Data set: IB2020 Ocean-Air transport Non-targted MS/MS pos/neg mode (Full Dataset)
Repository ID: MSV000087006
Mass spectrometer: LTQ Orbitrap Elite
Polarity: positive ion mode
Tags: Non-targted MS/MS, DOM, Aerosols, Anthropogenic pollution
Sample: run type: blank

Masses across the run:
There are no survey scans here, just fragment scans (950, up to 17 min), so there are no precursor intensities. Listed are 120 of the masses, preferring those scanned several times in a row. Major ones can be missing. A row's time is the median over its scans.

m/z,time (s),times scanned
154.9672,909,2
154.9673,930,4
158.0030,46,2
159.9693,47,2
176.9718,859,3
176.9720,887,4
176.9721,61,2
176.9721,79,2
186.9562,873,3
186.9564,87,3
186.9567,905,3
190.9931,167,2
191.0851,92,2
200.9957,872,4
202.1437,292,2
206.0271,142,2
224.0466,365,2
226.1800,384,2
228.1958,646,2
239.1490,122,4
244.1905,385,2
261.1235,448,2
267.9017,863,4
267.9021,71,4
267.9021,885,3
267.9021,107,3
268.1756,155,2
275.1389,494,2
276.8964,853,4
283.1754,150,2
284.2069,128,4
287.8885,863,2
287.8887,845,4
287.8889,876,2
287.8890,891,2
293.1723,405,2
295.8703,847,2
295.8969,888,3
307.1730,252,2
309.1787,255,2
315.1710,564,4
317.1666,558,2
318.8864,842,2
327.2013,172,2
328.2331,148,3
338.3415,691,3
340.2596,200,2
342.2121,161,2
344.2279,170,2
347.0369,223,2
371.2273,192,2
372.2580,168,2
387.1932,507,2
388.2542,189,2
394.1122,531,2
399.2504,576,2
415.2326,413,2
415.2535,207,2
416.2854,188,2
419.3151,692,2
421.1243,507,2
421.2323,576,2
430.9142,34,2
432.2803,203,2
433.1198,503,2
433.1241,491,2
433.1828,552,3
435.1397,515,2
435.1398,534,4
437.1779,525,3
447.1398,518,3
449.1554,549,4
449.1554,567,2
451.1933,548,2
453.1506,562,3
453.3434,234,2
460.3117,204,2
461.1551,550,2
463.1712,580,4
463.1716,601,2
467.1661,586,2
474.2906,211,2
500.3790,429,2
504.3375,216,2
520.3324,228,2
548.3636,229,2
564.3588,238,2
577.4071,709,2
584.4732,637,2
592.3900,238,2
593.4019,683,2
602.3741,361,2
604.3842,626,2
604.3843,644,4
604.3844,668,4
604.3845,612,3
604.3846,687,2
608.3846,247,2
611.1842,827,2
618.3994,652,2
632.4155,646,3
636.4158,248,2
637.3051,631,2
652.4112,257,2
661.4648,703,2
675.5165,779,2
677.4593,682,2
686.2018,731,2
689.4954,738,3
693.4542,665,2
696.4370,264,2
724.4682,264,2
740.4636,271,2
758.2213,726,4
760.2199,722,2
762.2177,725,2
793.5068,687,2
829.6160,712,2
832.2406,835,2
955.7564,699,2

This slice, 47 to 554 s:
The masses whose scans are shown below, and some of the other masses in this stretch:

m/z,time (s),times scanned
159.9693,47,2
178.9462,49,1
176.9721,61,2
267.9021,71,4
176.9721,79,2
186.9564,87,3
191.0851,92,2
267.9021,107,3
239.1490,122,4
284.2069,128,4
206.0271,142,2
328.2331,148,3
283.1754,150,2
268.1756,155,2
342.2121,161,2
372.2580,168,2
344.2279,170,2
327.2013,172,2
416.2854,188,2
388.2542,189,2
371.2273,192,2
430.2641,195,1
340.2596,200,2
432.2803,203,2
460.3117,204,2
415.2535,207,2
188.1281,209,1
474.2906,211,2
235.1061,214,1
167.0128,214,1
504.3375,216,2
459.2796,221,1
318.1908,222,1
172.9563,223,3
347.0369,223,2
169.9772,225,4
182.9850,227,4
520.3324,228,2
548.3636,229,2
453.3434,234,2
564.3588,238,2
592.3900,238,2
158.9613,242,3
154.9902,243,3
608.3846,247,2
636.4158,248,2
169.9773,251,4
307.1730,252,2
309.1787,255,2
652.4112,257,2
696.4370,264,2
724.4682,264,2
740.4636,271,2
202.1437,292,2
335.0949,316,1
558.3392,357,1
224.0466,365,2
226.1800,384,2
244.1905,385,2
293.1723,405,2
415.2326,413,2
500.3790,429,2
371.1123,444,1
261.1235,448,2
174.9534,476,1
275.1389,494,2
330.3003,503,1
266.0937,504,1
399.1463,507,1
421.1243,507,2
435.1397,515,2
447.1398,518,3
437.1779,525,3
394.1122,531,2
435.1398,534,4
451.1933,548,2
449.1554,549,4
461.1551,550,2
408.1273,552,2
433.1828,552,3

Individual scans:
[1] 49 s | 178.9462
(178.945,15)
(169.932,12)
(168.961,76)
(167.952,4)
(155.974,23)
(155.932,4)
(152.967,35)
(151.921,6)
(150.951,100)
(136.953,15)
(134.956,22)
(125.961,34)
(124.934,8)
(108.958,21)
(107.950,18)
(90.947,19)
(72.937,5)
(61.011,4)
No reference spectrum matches. Formula: undetermined. Neutral losses: CO to 150.951, CO2 to 134.956.

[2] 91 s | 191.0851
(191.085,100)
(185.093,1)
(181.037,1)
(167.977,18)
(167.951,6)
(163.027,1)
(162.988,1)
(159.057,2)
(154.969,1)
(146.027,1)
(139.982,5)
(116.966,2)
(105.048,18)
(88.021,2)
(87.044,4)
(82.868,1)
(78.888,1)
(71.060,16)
Ion C7H15N2O2S+, likely [M+H]+ of C7H14N2O2S; structure open. Confidence 0.82. Class: Carboxylic acids and derivatives. A better scan would help confirm this.
Structure candidates for C7H14N2O2S [M+H]+, most likely first: 0.34 S-[2-(3-aminopropanoylamino)ethyl] ethanethioate, CC(=O)SCCNC(=O)CCN; 0.03 CC(=O)NCCC(=O)SCCN (in silico); 0.63 not listed
Peak assignments: 191.085 = precursor; 159.057 = C6H11N2OS+; 146.027 = C5H8NO2S+; 105.048 = C3H9N2S+; 88.021 = C3H6NS+; 87.044 = C4H7O2+; 71.060 = C3H7N2+

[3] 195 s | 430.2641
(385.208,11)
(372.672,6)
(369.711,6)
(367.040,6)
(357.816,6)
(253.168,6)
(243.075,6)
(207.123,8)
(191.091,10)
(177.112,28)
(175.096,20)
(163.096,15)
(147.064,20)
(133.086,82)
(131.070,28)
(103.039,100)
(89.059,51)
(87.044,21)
Tentatively CCOC(=O)COCCOCCOCCOCCOCCOCCOCCO (C18H36O10, [M+NH4]+). Confidence 0.68. Class: Carboxylic acids and derivatives.
Structure candidates for C18H36O10 [M+NH4]+, most likely first: 0.68 CCOC(=O)COCCOCCOCCOCCOCCOCCOCCO; 0.05 COC(=O)CCOCCOCCOCCOCCOCCOCCOCCO; 0.27 not listed
Peak assignments: 385.208 = C16H33O10+; 207.123 = C9H19O5+; 191.091 = C8H15O5+; 177.112 = C8H17O4+; 175.096 = C8H15O4+; 163.096 = C7H15O4+; 147.064 = C6H11O4+; 133.086 = C6H13O3+; 131.070 = C6H11O3+; 103.039 = C4H7O3+; 89.059 = C4H9O2+; 87.044 = C4H7O2+

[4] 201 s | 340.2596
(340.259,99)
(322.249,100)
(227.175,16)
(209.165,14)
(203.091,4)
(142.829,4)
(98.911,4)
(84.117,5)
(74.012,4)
[M+H]+ of C18H33N3O3, probably O=C1CCCCCNC(=O)CCCCCNC(=O)CCCCCN1. Confidence 0.72.
Structure candidates for C18H33N3O3 [M+H]+, most likely first: 0.72 O=C1CCCCCNC(=O)CCCCCNC(=O)CCCCCN1; 0.28 not listed
Peak assignments: 340.259 = precursor; 322.249 = C18H32N3O2+; 227.175 = C12H23N2O2+; 209.165 = C12H21N2O+

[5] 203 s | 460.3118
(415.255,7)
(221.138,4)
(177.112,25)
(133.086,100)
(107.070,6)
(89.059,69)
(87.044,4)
Tentatively PEG-10EO, CCOCCOCCOCCOCCOCCOCCOCCOCCOCCO (C20H42O10, [M+NH4]+). Confidence 0.54. Class: Organooxygen compounds.
Structure candidates for C20H42O10 [M+NH4]+, most likely first: 0.54 PEG-10EO, CCOCCOCCOCCOCCOCCOCCOCCOCCOCCO; 0.46 not listed
Peak assignments: 415.255 = C18H39O10+; 221.138 = C10H21O5+; 177.112 = C8H17O4+; 133.086 = C6H13O3+; 107.070 = C4H11O3+; 89.059 = C4H9O2+; 87.044 = C4H7O2+

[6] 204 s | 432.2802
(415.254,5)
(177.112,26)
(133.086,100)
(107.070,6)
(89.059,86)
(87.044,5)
[M+NH4]+ of C18H38O10, probably Nonaethylene glycol, OCCOCCOCCOCCOCCOCCOCCOCCOCCO. Confidence 0.88. Class: Organooxygen compounds.
Structure candidates for C18H38O10 [M+NH4]+, most likely first: 0.88 Nonaethylene glycol, OCCOCCOCCOCCOCCOCCOCCOCCOCCO; 0.12 not listed
Peak assignments: 415.254 = C18H39O10+; 177.112 = C8H17O4+ from *CCOCCOCCOCCO; 133.086 = C6H13O3+ from *CCOCCOCCO; 107.070 = C4H11O3+ from *OCCOCCO; 89.059 = C4H9O2+ from *CCOCCO; 87.044 = C4H7O2+

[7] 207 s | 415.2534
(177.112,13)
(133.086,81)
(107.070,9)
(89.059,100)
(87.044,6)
Elutes with scan 6, and the two masses fit one molecule, C18H38O10, as [M+NH4]+ there and [M+H]+ here. Tentatively Nonaethylene glycol, OCCOCCOCCOCCOCCOCCOCCOCCOCCO (C18H38O10, [M+H]+). Confidence 0.59. Class: Organooxygen compounds.
Structure candidates for C18H38O10 [M+H]+, most likely first: 0.59 Nonaethylene glycol, OCCOCCOCCOCCOCCOCCOCCOCCOCCO; 0.41 not listed
Peak assignments: 177.112 = C8H17O4+; 133.086 = C6H13O3+; 107.070 = C4H11O3+; 89.059 = C4H9O2+; 87.044 = C4H7O2+

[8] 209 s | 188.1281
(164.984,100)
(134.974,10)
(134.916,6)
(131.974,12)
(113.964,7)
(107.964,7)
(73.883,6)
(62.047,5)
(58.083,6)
Likely inorganic or metal-containing ion. Confidence 0.80.

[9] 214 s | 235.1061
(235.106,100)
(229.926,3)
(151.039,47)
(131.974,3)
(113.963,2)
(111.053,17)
Ion formula probably C12H15N2O3+. A better scan would help confirm this. Confidence 0.64.
Peak assignments: 235.106 = precursor; 151.039 = C8H7O3+

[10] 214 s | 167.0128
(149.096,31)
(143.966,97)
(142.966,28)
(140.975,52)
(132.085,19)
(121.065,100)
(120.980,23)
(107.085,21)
Likely inorganic or metal-containing ion. Confidence 0.80.

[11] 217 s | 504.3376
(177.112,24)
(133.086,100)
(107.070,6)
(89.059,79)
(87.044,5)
Tentatively CCOCCOCCOCCOCCOCCOCCOCCOCCOCCOCCO (C22H46O11, [M+NH4]+). Confidence 0.64. Class: Organooxygen compounds.
Structure candidates for C22H46O11 [M+NH4]+, most likely first: 0.64 CCOCCOCCOCCOCCOCCOCCOCCOCCOCCOCCO; 0.03 OCCOCCOCCOCCOCCCCOCCOCCOCCOCCOCCO; 0.33 not listed
Peak assignments: 177.112 = C8H17O4+; 133.086 = C6H13O3+; 107.070 = C4H11O3+; 89.059 = C4H9O2+; 87.044 = C4H7O2+

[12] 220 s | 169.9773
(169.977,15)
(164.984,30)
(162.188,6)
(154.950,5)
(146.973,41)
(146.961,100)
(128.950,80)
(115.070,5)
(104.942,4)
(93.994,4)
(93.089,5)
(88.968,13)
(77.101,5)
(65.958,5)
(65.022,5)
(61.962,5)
Likely inorganic or metal-containing ion. Confidence 0.80.

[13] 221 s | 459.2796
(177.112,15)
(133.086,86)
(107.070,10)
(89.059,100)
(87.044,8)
[M+H]+ of C20H42O11, probably decaethylene glycol, OCCOCCOCCOCCOCCOCCOCCOCCOCCOCCO. Confidence 0.72. Class: Organooxygen compounds.
Structure candidates for C20H42O11 [M+H]+, most likely first: 0.72 decaethylene glycol, OCCOCCOCCOCCOCCOCCOCCOCCOCCOCCO; 0.28 not listed
Peak assignments: 177.112 = C8H17O4+ from *CCOCCOCCOCCO; 133.086 = C6H13O3+ from *CCOCCOCCO; 107.070 = C4H11O3+ from *OCCOCCO; 89.059 = C4H9O2+ from *CCOCCO; 87.044 = C4H7O2+

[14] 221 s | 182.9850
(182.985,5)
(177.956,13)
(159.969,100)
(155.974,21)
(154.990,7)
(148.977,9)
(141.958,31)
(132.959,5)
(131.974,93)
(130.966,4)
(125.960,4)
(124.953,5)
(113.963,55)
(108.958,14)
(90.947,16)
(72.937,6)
Likely inorganic or metal-containing ion. Confidence 0.80.

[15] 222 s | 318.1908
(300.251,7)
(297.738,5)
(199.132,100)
Ion formula probably C15H28NO6+. A better scan would help confirm this. Confidence 0.71.
Peak assignments: 199.132 = C11H19O3+

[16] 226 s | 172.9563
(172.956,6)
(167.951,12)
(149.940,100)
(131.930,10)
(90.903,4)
Likely inorganic or metal-containing ion. Confidence 0.80.

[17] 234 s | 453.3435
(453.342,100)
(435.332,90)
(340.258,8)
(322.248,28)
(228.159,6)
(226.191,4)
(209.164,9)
Tentatively O=C1CCCCCNC(=O)CCCCCNC(=O)CCCCCNC(=O)CCCCCN1 (C24H44N4O4, [M+H]+). Confidence 0.64. Class: Lactams.
Structure candidates for C24H44N4O4 [M+H]+, most likely first: 0.64 O=C1CCCCCNC(=O)CCCCCNC(=O)CCCCCNC(=O)CCCCCN1; 0.36 not listed
Peak assignments: 453.342 = precursor; 435.332 = C24H43N4O3+; 340.258 = C18H34N3O3+; 322.248 = C18H32N3O2+; 228.159 = C12H22NO3+; 226.191 = C12H24N3O+; 209.164 = C12H21N2O+

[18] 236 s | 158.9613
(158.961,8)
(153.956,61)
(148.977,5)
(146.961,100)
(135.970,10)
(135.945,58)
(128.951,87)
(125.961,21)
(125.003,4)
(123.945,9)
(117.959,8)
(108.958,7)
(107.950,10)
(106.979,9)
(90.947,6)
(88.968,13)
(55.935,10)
Likely salt cluster ion. Confidence 0.80.

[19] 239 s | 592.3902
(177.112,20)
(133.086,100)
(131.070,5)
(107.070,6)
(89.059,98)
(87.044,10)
Ion C26H58NO13+, likely [M+NH4]+ of C26H54O13; structure open. Confidence 0.77. Class: Organooxygen compounds.
Structure candidates for C26H54O13 [M+NH4]+, most likely first: 0.43 CCOCCOCCOCCOCCOCCOCCOCCOCCOCCOCCOCCOCCO; 0.05 OCCOCCOCCOCCOCCOCCCCOCCOCCOCCOCCOCCOCCO; 0.52 not listed
Peak assignments: 177.112 = C8H17O4+; 133.086 = C6H13O3+; 131.070 = C6H11O3+; 107.070 = C4H11O3+; 89.059 = C4H9O2+; 87.044 = C4H7O2+

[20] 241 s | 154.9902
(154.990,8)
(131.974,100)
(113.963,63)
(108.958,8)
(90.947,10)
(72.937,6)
Likely inorganic or metal-containing ion. Confidence 0.80.

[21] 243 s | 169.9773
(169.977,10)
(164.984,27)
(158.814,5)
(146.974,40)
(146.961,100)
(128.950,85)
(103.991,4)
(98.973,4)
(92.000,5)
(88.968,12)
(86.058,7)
Likely inorganic or metal-containing ion. Confidence 0.80.

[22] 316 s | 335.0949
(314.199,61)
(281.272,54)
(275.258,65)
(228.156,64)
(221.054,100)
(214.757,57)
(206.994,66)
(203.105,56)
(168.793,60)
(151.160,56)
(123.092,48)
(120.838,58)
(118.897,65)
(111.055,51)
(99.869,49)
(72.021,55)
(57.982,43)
Ion formula probably C17H17ClFN2O2+.

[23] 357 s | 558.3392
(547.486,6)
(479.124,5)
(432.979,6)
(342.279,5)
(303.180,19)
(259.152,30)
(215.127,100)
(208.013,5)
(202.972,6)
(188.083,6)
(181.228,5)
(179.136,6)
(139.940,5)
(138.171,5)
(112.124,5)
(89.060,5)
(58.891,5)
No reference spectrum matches. Formula candidates: C32H48NO7+ 0.09.

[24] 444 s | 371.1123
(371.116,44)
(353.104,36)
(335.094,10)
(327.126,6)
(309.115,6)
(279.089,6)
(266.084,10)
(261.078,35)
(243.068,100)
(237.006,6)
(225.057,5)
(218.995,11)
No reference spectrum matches. Formula candidates: C19H20N2O4P+ 0.29.

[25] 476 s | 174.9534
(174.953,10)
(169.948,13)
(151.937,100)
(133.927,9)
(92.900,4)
Likely inorganic or metal-containing ion. Confidence 0.80.

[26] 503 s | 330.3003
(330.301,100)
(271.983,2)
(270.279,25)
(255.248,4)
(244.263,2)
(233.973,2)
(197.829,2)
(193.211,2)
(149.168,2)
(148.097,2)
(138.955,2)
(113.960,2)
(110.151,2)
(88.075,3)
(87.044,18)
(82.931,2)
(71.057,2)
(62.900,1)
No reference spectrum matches. Formula candidates: C19H40NO3+ 0.34. Neutral losses: C2H4O2 to 270.279.

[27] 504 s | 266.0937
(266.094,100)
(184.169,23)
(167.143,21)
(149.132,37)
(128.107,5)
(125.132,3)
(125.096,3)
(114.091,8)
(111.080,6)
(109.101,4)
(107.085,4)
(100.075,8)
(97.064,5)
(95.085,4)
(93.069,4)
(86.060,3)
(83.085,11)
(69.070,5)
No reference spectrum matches. Formula: undetermined.

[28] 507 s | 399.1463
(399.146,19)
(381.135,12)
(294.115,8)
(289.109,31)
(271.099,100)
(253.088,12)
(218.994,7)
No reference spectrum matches. Formula candidates: C22H24ClN2O3+ 0.49. Neutral losses: H2O to 381.135, C6H10O4 to 253.088.

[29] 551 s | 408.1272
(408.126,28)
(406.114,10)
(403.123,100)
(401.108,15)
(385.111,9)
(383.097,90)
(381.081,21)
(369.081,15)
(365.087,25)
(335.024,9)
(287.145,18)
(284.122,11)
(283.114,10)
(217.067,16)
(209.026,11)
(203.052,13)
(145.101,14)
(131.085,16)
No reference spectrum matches. Formula: undetermined.

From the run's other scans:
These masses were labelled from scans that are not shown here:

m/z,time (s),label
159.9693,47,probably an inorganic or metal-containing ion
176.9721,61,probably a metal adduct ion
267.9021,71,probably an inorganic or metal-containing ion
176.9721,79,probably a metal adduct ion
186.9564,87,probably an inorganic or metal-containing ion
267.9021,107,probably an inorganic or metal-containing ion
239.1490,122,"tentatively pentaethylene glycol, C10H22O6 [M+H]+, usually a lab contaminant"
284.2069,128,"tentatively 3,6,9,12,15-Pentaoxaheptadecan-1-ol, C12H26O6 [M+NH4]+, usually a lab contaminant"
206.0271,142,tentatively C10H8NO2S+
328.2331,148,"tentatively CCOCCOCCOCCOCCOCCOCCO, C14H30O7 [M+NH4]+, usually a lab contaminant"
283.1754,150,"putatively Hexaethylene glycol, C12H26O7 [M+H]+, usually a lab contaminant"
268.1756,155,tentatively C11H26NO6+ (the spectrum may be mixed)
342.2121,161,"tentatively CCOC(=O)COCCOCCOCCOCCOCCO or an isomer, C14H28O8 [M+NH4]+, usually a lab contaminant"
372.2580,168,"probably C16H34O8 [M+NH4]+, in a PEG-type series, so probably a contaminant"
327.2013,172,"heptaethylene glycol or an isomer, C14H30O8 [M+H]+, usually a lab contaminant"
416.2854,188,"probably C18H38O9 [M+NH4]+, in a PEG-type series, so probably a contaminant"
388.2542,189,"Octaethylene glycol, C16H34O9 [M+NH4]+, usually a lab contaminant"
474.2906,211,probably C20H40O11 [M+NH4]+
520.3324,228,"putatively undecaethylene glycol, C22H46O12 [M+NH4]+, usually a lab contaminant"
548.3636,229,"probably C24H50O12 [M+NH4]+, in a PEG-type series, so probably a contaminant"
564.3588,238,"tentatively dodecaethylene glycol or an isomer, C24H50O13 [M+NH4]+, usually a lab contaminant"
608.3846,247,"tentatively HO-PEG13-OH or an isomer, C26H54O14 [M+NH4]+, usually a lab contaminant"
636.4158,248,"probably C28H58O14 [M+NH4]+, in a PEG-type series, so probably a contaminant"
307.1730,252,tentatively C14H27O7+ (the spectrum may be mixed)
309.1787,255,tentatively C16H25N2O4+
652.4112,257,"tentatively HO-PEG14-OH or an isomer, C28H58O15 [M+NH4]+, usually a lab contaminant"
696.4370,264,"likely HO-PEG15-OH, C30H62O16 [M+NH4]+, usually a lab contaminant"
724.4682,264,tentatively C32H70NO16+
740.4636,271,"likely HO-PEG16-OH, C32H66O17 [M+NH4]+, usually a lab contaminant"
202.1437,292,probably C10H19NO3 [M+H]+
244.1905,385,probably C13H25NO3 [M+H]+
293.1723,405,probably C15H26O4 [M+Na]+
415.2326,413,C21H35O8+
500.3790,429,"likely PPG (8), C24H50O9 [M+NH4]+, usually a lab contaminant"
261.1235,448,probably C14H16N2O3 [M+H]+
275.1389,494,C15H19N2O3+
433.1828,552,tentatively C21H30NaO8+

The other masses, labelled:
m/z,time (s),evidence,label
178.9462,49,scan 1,unknown
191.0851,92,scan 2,probably C7H14N2O2S [M+H]+
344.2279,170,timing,"probably [M+NH4]+ of the molecule that gives 327.2013 (heptaethylene glycol or an isomer), usually a lab contaminant"
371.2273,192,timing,"probably [M+H]+ of the molecule that gives 388.2542 (Octaethylene glycol), usually a lab contaminant"
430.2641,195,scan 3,"tentatively CCOC(=O)COCCOCCOCCOCCOCCOCCOCCO, C18H36O10 [M+NH4]+, usually a lab contaminant"
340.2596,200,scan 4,"likely O=C1CCCCCNC(=O)CCCCCNC(=O)CCCCCN1, C18H33N3O3 [M+H]+, usually a lab contaminant"
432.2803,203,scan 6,"likely Nonaethylene glycol, C18H38O10 [M+NH4]+, usually a lab contaminant"
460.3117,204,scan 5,"tentatively PEG-10EO, C20H42O10 [M+NH4]+, usually a lab contaminant"
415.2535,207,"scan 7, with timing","probably [M+H]+ of the molecule that gives 432.2803 (likely Nonaethylene glycol), usually a lab contaminant"
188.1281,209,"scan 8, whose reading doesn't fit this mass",unknown
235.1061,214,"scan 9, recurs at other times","tentatively C12H15N2O3+ (perhaps background, or a peak's tail)"
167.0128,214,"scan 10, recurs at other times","probably an inorganic or metal-containing ion (perhaps background, or a peak's tail)"
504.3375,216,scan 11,"tentatively CCOCCOCCOCCOCCOCCOCCOCCOCCOCCOCCO, C22H46O11 [M+NH4]+, usually a lab contaminant"
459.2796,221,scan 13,"likely decaethylene glycol, C20H42O11 [M+H]+, usually a lab contaminant"
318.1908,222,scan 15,tentatively C15H28NO6+
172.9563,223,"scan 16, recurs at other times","probably an inorganic or metal-containing ion (perhaps background, or a peak's tail)"
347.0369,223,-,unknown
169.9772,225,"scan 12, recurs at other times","probably an inorganic or metal-containing ion (perhaps background, or a peak's tail)"
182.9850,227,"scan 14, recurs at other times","probably an inorganic or metal-containing ion (perhaps background, or a peak's tail)"
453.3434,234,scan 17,"tentatively O=C1CCCCCNC(=O)CCCCCNC(=O)CCCCCNC(=O)CCCCCN1, C24H44N4O4 [M+H]+, usually a lab contaminant"
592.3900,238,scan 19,"probably C26H54O13 [M+NH4]+, in a PEG-type series, so probably a contaminant"
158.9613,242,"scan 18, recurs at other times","probably a salt cluster ion (perhaps background, or a peak's tail)"
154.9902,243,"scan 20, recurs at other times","probably an inorganic or metal-containing ion (perhaps background, or a peak's tail)"
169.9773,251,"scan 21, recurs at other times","probably an inorganic or metal-containing ion (perhaps background, or a peak's tail)"
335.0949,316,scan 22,tentatively C17H17ClFN2O2+
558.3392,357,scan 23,unknown
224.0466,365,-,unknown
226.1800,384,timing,probably [M+H-H2O]+ of the molecule that gives 244.1905 (C13H25NO3)
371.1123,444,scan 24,unknown
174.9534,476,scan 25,probably an inorganic or metal-containing ion
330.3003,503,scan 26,unknown
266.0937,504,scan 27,unknown
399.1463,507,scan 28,unknown
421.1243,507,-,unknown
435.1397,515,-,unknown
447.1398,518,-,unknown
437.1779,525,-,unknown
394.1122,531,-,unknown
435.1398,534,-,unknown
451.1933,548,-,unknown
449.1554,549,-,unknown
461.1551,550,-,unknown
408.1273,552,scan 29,unknown

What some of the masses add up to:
- At 172 s, 2 masses probably come from one molecule, heptaethylene glycol or an isomer (C14H30O8), usually a lab contaminant: 327.2013 [M+H]+ and 344.2279 [M+NH4]+.
- At 189 s, 2 masses probably come from one molecule, Octaethylene glycol (C16H34O9), usually a lab contaminant: 388.2542 [M+NH4]+ and 371.2273 [M+H]+.
- At 203 s, 2 masses probably come from one molecule, likely Nonaethylene glycol (C18H38O10), usually a lab contaminant: 432.2803 [M+NH4]+ and 415.2535 [M+H]+.
- At 385 s, 2 masses probably come from one molecule, C13H25NO3: 244.1905 [M+H]+ and 226.1800 [M+H-H2O]+.